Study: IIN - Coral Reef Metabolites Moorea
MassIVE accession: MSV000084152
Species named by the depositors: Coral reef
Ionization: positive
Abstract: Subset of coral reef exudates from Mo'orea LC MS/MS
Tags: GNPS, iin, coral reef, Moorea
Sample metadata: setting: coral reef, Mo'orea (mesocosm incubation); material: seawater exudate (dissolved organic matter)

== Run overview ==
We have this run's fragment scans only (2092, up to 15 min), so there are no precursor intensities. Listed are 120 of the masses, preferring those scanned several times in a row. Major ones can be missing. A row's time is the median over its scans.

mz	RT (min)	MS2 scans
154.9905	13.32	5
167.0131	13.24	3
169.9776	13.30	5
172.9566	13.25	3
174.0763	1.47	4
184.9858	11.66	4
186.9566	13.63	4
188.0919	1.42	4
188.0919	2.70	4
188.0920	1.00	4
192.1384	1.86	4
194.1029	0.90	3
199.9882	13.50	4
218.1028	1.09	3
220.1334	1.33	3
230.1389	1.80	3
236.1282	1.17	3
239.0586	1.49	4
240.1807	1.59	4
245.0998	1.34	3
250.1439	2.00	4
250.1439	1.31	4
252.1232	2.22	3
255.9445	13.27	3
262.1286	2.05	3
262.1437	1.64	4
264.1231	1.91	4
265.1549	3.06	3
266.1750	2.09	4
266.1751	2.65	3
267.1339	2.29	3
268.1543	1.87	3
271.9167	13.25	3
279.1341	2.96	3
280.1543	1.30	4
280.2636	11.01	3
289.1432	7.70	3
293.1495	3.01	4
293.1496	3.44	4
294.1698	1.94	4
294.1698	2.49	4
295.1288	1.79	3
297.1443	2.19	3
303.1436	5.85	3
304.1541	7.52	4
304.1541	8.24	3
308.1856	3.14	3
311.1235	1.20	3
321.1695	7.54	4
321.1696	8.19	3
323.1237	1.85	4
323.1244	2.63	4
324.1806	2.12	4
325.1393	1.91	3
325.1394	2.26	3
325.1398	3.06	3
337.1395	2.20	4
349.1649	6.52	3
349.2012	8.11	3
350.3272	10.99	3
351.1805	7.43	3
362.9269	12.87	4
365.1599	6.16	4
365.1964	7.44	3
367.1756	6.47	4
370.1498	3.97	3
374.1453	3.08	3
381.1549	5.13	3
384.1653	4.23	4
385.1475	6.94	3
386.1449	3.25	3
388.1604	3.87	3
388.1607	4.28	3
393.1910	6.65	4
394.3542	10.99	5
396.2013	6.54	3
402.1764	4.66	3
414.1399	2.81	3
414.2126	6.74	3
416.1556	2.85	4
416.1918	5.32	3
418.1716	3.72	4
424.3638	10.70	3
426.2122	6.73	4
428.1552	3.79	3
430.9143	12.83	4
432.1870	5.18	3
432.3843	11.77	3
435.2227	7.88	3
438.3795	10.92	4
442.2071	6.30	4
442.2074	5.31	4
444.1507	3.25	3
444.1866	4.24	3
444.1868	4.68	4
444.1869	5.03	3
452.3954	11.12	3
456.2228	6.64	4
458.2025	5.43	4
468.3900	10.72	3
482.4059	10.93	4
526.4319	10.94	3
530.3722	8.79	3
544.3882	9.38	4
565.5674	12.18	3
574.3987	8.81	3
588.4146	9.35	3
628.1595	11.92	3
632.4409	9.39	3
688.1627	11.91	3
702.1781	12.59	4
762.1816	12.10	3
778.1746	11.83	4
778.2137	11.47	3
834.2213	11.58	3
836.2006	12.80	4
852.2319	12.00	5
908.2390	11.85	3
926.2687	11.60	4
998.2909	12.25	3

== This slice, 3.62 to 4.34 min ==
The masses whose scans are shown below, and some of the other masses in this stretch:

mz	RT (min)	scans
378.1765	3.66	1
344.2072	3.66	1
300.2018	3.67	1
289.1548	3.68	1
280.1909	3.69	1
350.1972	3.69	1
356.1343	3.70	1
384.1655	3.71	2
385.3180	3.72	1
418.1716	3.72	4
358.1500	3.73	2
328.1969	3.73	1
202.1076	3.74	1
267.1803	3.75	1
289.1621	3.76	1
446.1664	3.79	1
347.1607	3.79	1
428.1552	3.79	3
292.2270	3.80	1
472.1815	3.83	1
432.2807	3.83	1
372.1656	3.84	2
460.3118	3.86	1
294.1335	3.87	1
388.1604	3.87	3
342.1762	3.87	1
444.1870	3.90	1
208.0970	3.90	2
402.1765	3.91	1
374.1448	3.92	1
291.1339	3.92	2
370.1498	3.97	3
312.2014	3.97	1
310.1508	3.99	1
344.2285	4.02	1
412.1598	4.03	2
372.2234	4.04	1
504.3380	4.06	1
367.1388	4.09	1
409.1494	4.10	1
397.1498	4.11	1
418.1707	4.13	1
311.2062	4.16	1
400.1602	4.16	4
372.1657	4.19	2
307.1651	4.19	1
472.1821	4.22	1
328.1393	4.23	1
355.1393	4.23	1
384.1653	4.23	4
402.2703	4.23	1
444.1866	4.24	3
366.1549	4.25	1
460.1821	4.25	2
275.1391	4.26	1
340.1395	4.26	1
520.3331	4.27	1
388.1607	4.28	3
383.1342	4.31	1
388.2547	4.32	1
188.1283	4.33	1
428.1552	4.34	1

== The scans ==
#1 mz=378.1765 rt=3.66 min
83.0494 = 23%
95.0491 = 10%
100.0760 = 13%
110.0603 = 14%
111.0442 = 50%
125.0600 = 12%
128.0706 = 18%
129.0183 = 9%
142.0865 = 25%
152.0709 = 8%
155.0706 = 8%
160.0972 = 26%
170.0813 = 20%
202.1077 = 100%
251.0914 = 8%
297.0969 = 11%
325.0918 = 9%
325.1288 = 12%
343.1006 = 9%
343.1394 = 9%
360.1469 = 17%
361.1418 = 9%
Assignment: Tentative composition C16H28NO9+. Confidence 0.75.
Peak formulas, by exact mass:
  83.0494: C5H7O+
  95.0491: C6H7O+
  100.0760: C5H10NO+
  110.0603: C6H8NO+
  111.0442: C6H7O2+
  125.0600: C7H9O2+
  128.0706: C6H10NO2+
  129.0183: C5H5O4+
  142.0865: C7H12NO2+
  152.0709: C8H10NO2+
  155.0706: C8H11O3+
  160.0972: C7H14NO3+
  170.0813: C8H12NO3+
  202.1077: C9H16NO4+ (C7H12O5 lost)
  251.0914: C13H15O5+
  297.0969: C14H17O7+
  325.1288: C16H21O7+ (2 H2O + NH3 lost)
  343.1394: C16H23O8+ (H2O + NH3 lost)

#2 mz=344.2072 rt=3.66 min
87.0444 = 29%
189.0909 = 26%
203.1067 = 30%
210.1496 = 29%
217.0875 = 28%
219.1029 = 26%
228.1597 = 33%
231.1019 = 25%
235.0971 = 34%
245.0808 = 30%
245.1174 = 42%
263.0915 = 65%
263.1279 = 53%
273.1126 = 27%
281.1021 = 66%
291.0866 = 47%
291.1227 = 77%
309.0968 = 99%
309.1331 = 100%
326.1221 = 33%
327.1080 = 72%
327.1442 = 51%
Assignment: Reads as calcium adduct ion (CaC12H33N4O3Na+). Confidence 0.71.

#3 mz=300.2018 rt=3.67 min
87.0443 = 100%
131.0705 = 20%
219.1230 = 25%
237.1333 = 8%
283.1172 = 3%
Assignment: [M+NH4]+ of C12H26O7; best candidate, uncertain: Hexaethylene glycol, OCCOCCOCCOCCOCCOCCO. Confidence 0.61.
Structure candidates for C12H26O7 [M+NH4]+, most likely first:
  Hexaethylene glycol, OCCOCCOCCOCCOCCOCCO: 61%
  not listed: 39%
Peak formulas, by exact mass:
  87.0443: C4H7O2+
  131.0705: C6H11O3+
  219.1230: C10H19O5+
  237.1333: C10H21O6+

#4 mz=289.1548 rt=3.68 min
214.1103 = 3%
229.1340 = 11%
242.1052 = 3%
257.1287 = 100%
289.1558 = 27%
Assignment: [M+H]+ of C16H20N2O3; best candidate, uncertain: COC(=O)c1ccc(C)cc1C1=NC(C)(C(C)C)C(=O)N1. Confidence 0.62.
Structure candidates for C16H20N2O3 [M+H]+, most likely first:
  COC(=O)c1ccc(C)cc1C1=NC(C)(C(C)C)C(=O)N1: 62%
  Imazamethabenz methyl (meta), COC(=O)c1cc(C)ccc1C1=NC(C)(C(C)C)C(=O)N1: 16%
  Rollipyrrole, C=CC1=C(C)C(=O)NC1(C=C1NC(=O)C(CC)=C1C)OC: 6%
  CCC1=C(C)C(=O)NC1=Cc1[nH]c(C)c(C(=O)OC)c1C: 4%
  not listed: 12%
Peak formulas, by exact mass:
  229.1340: C14H17N2O+ (C2H4O2 lost)
  257.1287: C15H17N2O2+ (CH4O lost)
  289.1558: C16H21N2O3+ precursor

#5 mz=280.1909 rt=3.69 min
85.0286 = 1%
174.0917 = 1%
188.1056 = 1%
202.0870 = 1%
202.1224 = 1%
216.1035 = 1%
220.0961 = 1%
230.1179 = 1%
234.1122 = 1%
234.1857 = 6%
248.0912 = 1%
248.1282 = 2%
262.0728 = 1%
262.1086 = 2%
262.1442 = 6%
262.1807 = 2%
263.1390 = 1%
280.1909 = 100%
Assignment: Tentative composition C16H26NO3+.

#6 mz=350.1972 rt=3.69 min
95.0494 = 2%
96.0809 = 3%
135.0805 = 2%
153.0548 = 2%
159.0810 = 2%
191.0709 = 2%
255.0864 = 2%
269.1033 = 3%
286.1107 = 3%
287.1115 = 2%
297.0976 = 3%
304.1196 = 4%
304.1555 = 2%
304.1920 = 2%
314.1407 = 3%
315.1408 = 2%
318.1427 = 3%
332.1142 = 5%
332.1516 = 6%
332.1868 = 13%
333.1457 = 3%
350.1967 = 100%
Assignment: Composition C19H28NO5+; not identified further. A better scan would help confirm this. Confidence 0.90.
Peak formulas, by exact mass:
  95.0494: C6H7O+
  96.0809: C6H10N+
  135.0805: C9H11O+
  153.0548: C8H9O3+ (C11H19NO2 lost)
  159.0810: C11H11O+ (C8H17NO4 lost)
  191.0709: C11H11O3+ (C8H17NO2 lost)
  304.1555: C17H22NO4+ (C2H6O lost)
  304.1920: C18H26NO3+ (CH2O2 lost)
  332.1868: C19H26NO4+ (H2O lost)
  350.1967: C19H28NO5+ precursor

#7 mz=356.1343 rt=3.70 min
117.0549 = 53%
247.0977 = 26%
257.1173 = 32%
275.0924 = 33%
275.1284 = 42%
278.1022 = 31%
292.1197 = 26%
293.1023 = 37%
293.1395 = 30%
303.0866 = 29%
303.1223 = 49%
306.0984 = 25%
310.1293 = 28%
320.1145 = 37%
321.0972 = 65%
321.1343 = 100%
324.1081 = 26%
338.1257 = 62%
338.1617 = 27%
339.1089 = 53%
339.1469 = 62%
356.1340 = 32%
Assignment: Composition C16H22NO8+; not identified further. Confidence 0.94.
Peak formulas, by exact mass:
  117.0549: C5H9O3+
  247.0977: C14H15O4+ (C2H7NO4 lost)
  275.0924: C15H15O5+
  278.1022: C14H16NO5+ (C2H6O3 lost)
  293.1023: C15H17O6+ (CH5NO2 lost)
  303.0866: C16H15O6+ (2 H2O + NH3 lost)
  306.0984: C15H16NO6+
  310.1293: C15H20NO6+ (CH2O2 lost)
  320.1145: C16H18NO6+ (2 H2O lost)
  321.0972: C16H17O7+ (H2O + NH3 lost)
  324.1081: C15H18NO7+ (CH4O lost)
  339.1089: C16H19O8+ (NH3 lost)
  356.1340: C16H22NO8+ precursor

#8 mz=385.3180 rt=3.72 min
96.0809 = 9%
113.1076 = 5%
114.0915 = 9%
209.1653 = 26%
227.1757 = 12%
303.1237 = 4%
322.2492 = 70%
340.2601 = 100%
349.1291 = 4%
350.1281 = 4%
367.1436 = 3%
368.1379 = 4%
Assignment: Tentative formulas, best first: C20H41N4O3+, score 0.42. Losses from the precursor: C2H7N to 340.2601. Small ions: 114.0915 C6H12NO+, 96.0809 C6H10N+.

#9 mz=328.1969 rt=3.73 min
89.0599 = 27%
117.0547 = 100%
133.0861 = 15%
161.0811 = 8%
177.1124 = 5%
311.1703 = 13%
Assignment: Likely COC(=O)COCCOCCOCCOCCOCCO (C13H26O8, [M+NH4]+). Confidence 0.73. Likely class: Carboxylic acids and derivatives.
Structure candidates for C13H26O8 [M+NH4]+, most likely first:
  COC(=O)COCCOCCOCCOCCOCCO: 73%
  not listed: 27%
Peak formulas, by exact mass:
  89.0599: C4H9O2+
  117.0547: C5H9O3+
  133.0861: C6H13O3+ (C7H17NO5 lost)
  161.0811: C7H13O4+
  177.1124: C8H17O4+ (C5H13NO4 lost)
  311.1703: C13H27O8+ (NH3 lost)

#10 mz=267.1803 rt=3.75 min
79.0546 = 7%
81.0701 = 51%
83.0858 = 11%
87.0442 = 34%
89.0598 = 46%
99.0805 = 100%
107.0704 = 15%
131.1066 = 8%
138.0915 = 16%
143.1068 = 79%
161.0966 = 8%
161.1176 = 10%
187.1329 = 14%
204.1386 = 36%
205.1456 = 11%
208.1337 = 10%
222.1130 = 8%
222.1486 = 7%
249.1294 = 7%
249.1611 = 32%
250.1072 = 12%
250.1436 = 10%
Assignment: Tentative formulas, best first: C12H27O6+, score 0.42. Small ions: 161.1176 C8H17O3+, 138.0915 C8H12NO+, 131.1066 C7H15O2+, 107.0704 C4H11O3+, 89.0598 C4H9O2+. Commonly read as 89.0598 (polyethylene glycol unit), though other structures fit.

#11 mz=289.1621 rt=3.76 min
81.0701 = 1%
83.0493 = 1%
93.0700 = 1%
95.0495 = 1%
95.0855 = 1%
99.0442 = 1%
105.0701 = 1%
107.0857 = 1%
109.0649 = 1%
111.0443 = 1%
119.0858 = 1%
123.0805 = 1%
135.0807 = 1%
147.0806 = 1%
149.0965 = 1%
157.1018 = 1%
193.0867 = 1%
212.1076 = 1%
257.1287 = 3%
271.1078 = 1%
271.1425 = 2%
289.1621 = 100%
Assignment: Tentative composition C12H26NaO6+. This ion alone may not settle the call. Confidence 0.52.
Peak formulas, by exact mass:
  81.0701: C6H9+
  83.0493: C5H7O+
  93.0700: C7H9+
  95.0495: C6H7O+
  95.0855: C7H11+
  99.0442: C5H7O2+
  105.0701: C8H9+
  107.0857: C8H11+
  109.0649: C7H9O+
  111.0443: C6H7O2+
  119.0858: C9H11+
  123.0805: C8H11O+
  135.0807: C9H11O+
  147.0806: C10H11O+
  149.0965: C10H13O+
  157.1018: C12H13+
  289.1621: C12H26NaO6+ precursor

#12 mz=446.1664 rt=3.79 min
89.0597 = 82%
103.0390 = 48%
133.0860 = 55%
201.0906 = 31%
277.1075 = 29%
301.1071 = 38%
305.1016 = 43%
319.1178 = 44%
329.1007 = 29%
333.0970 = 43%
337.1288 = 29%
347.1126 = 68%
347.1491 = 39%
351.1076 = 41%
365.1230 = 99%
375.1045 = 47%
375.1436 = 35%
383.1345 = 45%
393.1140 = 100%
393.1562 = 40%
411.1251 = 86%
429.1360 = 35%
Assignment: Ion C19H28NO11+, likely [M+NH4]+ of C19H24O11; structure open. A better scan would help confirm this. Confidence 0.86.
Peak formulas, by exact mass:
  89.0597: C4H9O2+
  103.0390: C4H7O3+
  133.0860: C6H13O3+
  201.0906: C13H13O2+
  277.1075: C15H17O5+ (C4H11NO6 lost)
  301.1071: C17H17O5+
  305.1016: C16H17O6+
  319.1178: C17H19O6+
  333.0970: C17H17O7+
  337.1288: C17H21O7+ (C2H7NO4 lost)
  347.1126: C18H19O7+
  351.1076: C17H19O8+
  365.1230: C18H21O8+
  383.1345: C18H23O9+ (CH5NO2 lost)

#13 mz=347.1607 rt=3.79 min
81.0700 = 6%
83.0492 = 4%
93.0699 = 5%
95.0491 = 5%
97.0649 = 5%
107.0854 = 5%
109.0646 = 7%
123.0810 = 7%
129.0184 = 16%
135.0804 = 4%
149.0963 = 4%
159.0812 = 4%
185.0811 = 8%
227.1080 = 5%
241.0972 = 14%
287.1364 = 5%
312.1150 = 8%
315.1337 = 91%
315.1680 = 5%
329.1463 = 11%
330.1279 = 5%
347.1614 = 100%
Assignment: Tentative composition C18H23N2O5+. The call may need more than this one scan. Confidence 0.59.
Peak formulas, by exact mass:
  81.0700: C6H9+
  83.0492: C5H7O+
  93.0699: C7H9+
  95.0491: C6H7O+
  97.0649: C6H9O+
  107.0854: C8H11+
  109.0646: C7H9O+
  123.0810: C8H11O+
  129.0184: C5H5O4+
  135.0804: C9H11O+
  149.0963: C10H13O+ (C8H10N2O4 lost)
  159.0812: C11H11O+ (C7H12N2O4 lost)
  185.0811: C9H13O4+ (C9H10N2O lost)
  241.0972: C14H13N2O2+ (C4H10O3 lost)
  315.1337: C17H19N2O4+ (CH4O lost)
  347.1614: C18H23N2O5+ precursor

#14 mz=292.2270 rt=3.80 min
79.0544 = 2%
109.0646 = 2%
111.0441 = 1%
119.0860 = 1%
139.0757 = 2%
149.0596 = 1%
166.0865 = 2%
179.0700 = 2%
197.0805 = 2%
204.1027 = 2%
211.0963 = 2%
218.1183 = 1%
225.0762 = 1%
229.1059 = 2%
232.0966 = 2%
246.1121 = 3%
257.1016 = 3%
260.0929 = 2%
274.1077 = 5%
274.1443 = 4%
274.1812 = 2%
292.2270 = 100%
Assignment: Small ions: 119.0860 C9H11+, 111.0441 C6H7O2+, 109.0646 C7H9O+, 79.0544 C6H7+.

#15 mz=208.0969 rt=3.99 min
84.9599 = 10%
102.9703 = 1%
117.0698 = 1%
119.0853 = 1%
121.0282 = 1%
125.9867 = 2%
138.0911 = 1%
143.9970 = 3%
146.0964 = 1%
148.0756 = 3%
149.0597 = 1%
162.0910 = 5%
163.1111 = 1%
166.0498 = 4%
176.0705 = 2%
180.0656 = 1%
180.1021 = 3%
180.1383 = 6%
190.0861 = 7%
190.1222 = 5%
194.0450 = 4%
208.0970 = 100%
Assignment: Composition C11H14NO3+; not identified further.

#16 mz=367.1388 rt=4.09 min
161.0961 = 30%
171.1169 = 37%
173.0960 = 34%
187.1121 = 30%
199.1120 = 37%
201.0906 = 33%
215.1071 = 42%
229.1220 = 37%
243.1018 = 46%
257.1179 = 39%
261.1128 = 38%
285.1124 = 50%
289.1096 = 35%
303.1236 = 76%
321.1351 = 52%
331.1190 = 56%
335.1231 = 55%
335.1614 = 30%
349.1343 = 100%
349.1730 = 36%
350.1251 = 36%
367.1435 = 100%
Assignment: Losses from the precursor: CH2O2 + H2O to 303.1236. Small ions: 171.1169 C13H15+.

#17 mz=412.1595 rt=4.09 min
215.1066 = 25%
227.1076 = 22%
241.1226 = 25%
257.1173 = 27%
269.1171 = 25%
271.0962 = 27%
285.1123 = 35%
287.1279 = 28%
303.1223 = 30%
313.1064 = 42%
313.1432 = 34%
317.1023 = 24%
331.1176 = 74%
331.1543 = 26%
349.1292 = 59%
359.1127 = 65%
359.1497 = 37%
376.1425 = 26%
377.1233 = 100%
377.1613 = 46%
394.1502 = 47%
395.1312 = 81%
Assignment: Composition C19H26NO9+; not identified further. Confidence 0.99.
Peak formulas, by exact mass:
  215.1066: C14H15O2+ (C5H11NO7 lost)
  227.1076: C15H15O2+ (C4H11NO7 lost)
  241.1226: C16H17O2+ (C3H9NO7 lost)
  257.1173: C16H17O3+ (C3H9NO6 lost)
  269.1171: C17H17O3+
  271.0962: C16H15O4+
  285.1123: C17H17O4+
  287.1279: C17H19O4+ (C2H7NO5 lost)
  303.1223: C17H19O5+ (C2H7NO4 lost)
  313.1064: C18H17O5+
  317.1023: C17H17O6+
  331.1176: C18H19O6+
  349.1292: C18H21O7+ (CH5NO2 lost)
  359.1127: C19H19O7+ (2 H2O + NH3 lost)
  377.1233: C19H21O8+ (H2O + NH3 lost)
  394.1502: C19H24NO8+ (H2O lost)

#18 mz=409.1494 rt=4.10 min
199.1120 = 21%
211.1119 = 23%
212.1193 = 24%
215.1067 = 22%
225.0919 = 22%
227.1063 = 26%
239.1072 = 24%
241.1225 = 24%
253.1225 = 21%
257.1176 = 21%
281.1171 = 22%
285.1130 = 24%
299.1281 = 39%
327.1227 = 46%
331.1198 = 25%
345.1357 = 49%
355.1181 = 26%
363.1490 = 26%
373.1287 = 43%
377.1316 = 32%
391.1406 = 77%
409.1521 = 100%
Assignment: Composition C20H25O9+; not identified further. Confidence 1.00.
Peak formulas, by exact mass:
  199.1120: C14H15O+
  211.1119: C15H15O+ (C5H10O8 lost)
  212.1193: C15H16O+•
  215.1067: C14H15O2+ (C6H10O7 lost)
  225.0919: C15H13O2+ (C5H12O7 lost)
  227.1063: C15H15O2+ (C5H10O7 lost)
  239.1072: C16H15O2+ (C4H10O7 lost)
  241.1225: C16H17O2+ (C4H8O7 lost)
  253.1225: C17H17O2+ (C3H8O7 lost)
  257.1176: C16H17O3+ (C4H8O6 lost)
  281.1171: C18H17O3+
  285.1130: C17H17O4+ (C3H8O5 lost)
  299.1281: C18H19O4+ (C2H6O5 lost)
  327.1227: C19H19O5+
  355.1181: C20H19O6+ (3 H2O lost)
  373.1287: C20H21O7+ (2 H2O lost)
  391.1406: C20H23O8+ (H2O lost)
  409.1521: C20H25O9+ precursor

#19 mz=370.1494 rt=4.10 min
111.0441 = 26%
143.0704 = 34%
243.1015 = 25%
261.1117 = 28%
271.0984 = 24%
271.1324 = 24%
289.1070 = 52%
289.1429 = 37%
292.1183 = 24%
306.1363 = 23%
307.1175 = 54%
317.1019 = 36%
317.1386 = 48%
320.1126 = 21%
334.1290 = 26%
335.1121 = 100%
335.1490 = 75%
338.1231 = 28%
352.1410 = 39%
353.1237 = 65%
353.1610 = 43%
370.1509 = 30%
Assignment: Composition C17H24NO8+; not identified further. Confidence 0.99.
Peak formulas, by exact mass:
  111.0441: C6H7O2+
  143.0704: C7H11O3+
  243.1015: C15H15O3+
  261.1117: C15H17O4+ (C2H7NO4 lost)
  289.1070: C16H17O5+
  292.1183: C15H18NO5+ (C2H6O3 lost)
  307.1175: C16H19O6+ (CH5NO2 lost)
  317.1019: C17H17O6+ (2 H2O + NH3 lost)
  320.1126: C16H18NO6+
  334.1290: C17H20NO6+ (2 H2O lost)
  335.1121: C17H19O7+ (H2O + NH3 lost)
  338.1231: C16H20NO7+ (CH4O lost)
  353.1237: C17H21O8+ (NH3 lost)
  370.1509: C17H24NO8+ precursor

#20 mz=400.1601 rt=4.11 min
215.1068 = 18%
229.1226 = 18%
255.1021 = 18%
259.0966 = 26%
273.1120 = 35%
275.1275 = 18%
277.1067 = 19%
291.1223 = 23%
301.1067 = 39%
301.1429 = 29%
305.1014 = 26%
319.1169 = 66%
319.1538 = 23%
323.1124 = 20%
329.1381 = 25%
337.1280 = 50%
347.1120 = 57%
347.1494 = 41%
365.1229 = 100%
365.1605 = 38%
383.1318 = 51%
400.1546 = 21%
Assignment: Ion C18H26NO9+, likely [M+NH4]+ of C18H22O9; structure open. Confidence 0.98.
Peak formulas, by exact mass:
  215.1068: C14H15O2+ (C4H11NO7 lost)
  229.1226: C15H17O2+ (C3H9NO7 lost)
  255.1021: C16H15O3+
  259.0966: C15H15O4+
  273.1120: C16H17O4+
  275.1275: C16H19O4+ (C2H7NO5 lost)
  277.1067: C15H17O5+ (C3H9NO4 lost)
  291.1223: C16H19O5+ (C2H7NO4 lost)
  301.1067: C17H17O5+
  305.1014: C16H17O6+
  319.1169: C17H19O6+
  323.1124: C16H19O7+ (C2H7NO2 lost)
  337.1280: C17H21O7+ (CH5NO2 lost)
  347.1120: C18H19O7+ (2 H2O + NH3 lost)
  365.1229: C18H21O8+ (H2O + NH3 lost)

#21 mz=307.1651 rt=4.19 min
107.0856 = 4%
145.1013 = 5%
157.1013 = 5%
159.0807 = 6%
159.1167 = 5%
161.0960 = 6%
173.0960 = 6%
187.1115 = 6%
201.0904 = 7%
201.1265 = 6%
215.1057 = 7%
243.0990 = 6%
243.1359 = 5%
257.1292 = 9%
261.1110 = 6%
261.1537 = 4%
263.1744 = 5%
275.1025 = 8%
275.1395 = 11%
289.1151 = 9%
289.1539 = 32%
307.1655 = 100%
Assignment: Composition C16H23N2O4+; not identified further. A better scan would help confirm this. Confidence 0.96.
Peak formulas, by exact mass:
  107.0856: C8H11+
  145.1013: C11H13+ (C5H10N2O4 lost)
  157.1013: C12H13+ (C4H10N2O4 lost)
  159.0807: C11H11O+ (C5H12N2O3 lost)
  159.1167: C12H15+ (C4H8N2O4 lost)
  161.0960: C11H13O+ (C5H10N2O3 lost)
  173.0960: C12H13O+ (C4H10N2O3 lost)
  187.1115: C13H15O+ (C3H8N2O3 lost)
  201.0904: C13H13O2+ (C3H10N2O2 lost)
  257.1292: C15H17N2O2+
  275.1395: C15H19N2O3+ (CH4O lost)
  289.1539: C16H21N2O3+ (H2O lost)
  307.1655: C16H23N2O4+ precursor

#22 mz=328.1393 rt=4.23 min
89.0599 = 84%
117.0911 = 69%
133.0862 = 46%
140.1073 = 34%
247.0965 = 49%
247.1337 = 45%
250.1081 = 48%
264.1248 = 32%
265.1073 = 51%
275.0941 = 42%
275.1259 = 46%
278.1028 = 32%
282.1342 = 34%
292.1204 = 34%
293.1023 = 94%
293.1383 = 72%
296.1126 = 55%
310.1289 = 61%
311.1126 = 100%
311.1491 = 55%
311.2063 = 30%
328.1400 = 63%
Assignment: Composition C15H22NO7+; not identified further. Confidence 1.00.
Peak formulas, by exact mass:
  89.0599: C4H9O2+
  117.0911: C6H13O2+
  133.0862: C6H13O3+ (C9H9NO4 lost)
  247.0965: C14H15O4+
  250.1081: C13H16NO4+ (C2H6O3 lost)
  265.1073: C14H17O5+ (CH5NO2 lost)
  278.1028: C14H16NO5+
  282.1342: C14H20NO5+ (CH2O2 lost)
  293.1023: C15H17O6+ (H2O + NH3 lost)
  296.1126: C14H18NO6+ (CH4O lost)
  310.1289: C15H20NO6+ (H2O lost)
  311.1126: C15H19O7+ (NH3 lost)
  328.1400: C15H22NO7+ precursor

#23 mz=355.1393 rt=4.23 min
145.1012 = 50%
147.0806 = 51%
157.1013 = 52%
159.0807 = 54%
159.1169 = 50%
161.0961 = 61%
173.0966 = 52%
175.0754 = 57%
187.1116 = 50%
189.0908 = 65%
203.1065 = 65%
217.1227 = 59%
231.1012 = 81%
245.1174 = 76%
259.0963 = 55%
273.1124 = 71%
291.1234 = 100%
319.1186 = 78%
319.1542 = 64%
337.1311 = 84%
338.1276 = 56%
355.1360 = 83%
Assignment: Composition C17H23O8+; not identified further. Confidence 0.99.
Peak formulas, by exact mass:
  145.1012: C11H13+
  147.0806: C10H11O+
  157.1013: C12H13+ (C5H10O8 lost)
  159.0807: C11H11O+ (C6H12O7 lost)
  159.1169: C12H15+ (C5H8O8 lost)
  161.0961: C11H13O+ (C6H10O7 lost)
  173.0966: C12H13O+ (C5H10O7 lost)
  175.0754: C11H11O2+ (C6H12O6 lost)
  187.1116: C13H15O+ (C4H8O7 lost)
  189.0908: C12H13O2+ (C5H10O6 lost)
  203.1065: C13H15O2+ (C4H8O6 lost)
  217.1227: C14H17O2+ (C3H6O6 lost)
  231.1012: C14H15O3+ (C3H8O5 lost)
  245.1174: C15H17O3+ (C2H6O5 lost)
  259.0963: C15H15O4+
  273.1124: C16H17O4+
  291.1234: C16H19O5+ (CH2O2 + H2O lost)
  319.1186: C17H19O6+ (2 H2O lost)
  355.1360: C17H23O8+ precursor

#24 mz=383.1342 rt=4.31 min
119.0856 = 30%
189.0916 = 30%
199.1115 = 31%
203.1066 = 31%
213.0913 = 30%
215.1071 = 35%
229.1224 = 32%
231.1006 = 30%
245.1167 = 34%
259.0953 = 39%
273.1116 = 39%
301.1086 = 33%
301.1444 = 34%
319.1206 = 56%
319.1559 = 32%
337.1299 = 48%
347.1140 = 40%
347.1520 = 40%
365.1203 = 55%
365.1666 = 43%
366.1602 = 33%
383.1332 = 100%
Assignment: Ion C18H23O9+, likely [M+H]+ of C18H22O9; structure open. Confidence 0.90.
Peak formulas, by exact mass:
  119.0856: C9H11+
  189.0916: C12H13O2+ (C6H10O7 lost)
  199.1115: C14H15O+ (C4H8O8 lost)
  203.1066: C13H15O2+ (C5H8O7 lost)
  213.0913: C14H13O2+ (C4H10O7 lost)
  215.1071: C14H15O2+ (C4H8O7 lost)
  229.1224: C15H17O2+ (C3H6O7 lost)
  245.1167: C15H17O3+ (C3H6O6 lost)
  273.1116: C16H17O4+ (C2H6O5 lost)
  301.1086: C17H17O5+
  337.1299: C17H21O7+ (CH2O2 lost)
  347.1140: C18H19O7+ (2 H2O lost)
  383.1332: C18H23O9+ precursor

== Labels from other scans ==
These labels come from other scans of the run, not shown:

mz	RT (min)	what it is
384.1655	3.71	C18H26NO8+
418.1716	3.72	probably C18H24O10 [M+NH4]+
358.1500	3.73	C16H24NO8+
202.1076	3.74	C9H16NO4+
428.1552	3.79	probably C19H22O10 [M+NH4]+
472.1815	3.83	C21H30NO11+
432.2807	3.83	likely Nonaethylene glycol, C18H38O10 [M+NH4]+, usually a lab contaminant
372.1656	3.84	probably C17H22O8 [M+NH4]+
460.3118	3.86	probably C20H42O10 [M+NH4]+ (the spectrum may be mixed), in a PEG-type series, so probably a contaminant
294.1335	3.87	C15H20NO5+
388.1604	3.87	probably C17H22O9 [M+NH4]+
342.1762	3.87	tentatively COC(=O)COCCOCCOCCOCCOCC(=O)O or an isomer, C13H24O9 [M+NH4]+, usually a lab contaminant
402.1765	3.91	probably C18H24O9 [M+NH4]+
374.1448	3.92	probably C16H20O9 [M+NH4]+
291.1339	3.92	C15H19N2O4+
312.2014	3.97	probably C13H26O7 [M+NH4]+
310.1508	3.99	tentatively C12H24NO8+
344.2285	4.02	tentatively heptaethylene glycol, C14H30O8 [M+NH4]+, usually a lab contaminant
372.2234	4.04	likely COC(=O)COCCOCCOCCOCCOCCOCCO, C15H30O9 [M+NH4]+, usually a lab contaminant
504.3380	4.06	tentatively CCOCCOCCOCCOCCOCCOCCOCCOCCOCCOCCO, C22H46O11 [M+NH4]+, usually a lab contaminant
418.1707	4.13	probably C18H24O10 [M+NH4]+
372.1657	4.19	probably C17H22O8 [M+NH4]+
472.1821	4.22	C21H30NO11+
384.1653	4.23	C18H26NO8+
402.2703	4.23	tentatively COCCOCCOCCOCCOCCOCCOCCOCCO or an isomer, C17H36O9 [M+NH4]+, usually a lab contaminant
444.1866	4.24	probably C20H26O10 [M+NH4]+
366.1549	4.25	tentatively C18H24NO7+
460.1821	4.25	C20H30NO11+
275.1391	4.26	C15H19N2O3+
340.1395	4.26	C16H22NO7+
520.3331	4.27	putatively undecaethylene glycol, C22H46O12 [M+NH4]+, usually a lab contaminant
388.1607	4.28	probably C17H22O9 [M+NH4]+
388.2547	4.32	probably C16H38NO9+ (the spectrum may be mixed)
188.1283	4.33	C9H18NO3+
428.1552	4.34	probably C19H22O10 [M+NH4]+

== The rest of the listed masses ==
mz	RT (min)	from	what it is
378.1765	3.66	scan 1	tentatively C16H28NO9+
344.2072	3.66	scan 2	probably a calcium adduct ion
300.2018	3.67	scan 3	tentatively Hexaethylene glycol, C12H26O7 [M+NH4]+, usually a lab contaminant
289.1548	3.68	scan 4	tentatively COC(=O)c1ccc(C)cc1C1=NC(C)(C(C)C)C(=O)N1, C16H20N2O3 [M+H]+
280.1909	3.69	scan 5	tentatively C16H26NO3+
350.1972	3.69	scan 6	probably C19H28NO5+
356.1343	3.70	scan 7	C16H22NO8+
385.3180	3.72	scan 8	unknown
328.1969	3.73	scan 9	likely COC(=O)COCCOCCOCCOCCOCCO, C13H26O8 [M+NH4]+, usually a lab contaminant
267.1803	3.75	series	probably an ethoxylated polymer, in a series with steps of C2H4O
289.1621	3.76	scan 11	tentatively C12H26NaO6+
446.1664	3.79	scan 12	probably C19H24O11 [M+NH4]+
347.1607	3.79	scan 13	tentatively C18H23N2O5+
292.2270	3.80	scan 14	unknown
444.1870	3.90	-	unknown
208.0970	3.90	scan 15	probably C11H14NO3+
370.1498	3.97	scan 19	C17H24NO8+
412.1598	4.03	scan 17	C19H26NO9+
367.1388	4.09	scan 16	unknown
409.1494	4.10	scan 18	C20H25O9+
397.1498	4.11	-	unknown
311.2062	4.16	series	probably an ethoxylated polymer, in a series with steps of C2H4O
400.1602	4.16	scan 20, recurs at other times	probably C18H22O9 [M+NH4]+ (perhaps background, or a peak's tail)
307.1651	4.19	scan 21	probably C16H23N2O4+
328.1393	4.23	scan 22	C15H22NO7+
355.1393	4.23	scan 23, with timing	probably [M+H]+ of the molecule that gives 372.1657 (C17H22O8)
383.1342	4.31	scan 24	probably C18H22O9 [M+H]+

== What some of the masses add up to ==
- At 4.19 min, 2 masses probably come from one molecule, C17H22O8: 372.1657 [M+NH4]+ and 355.1393 [M+H]+.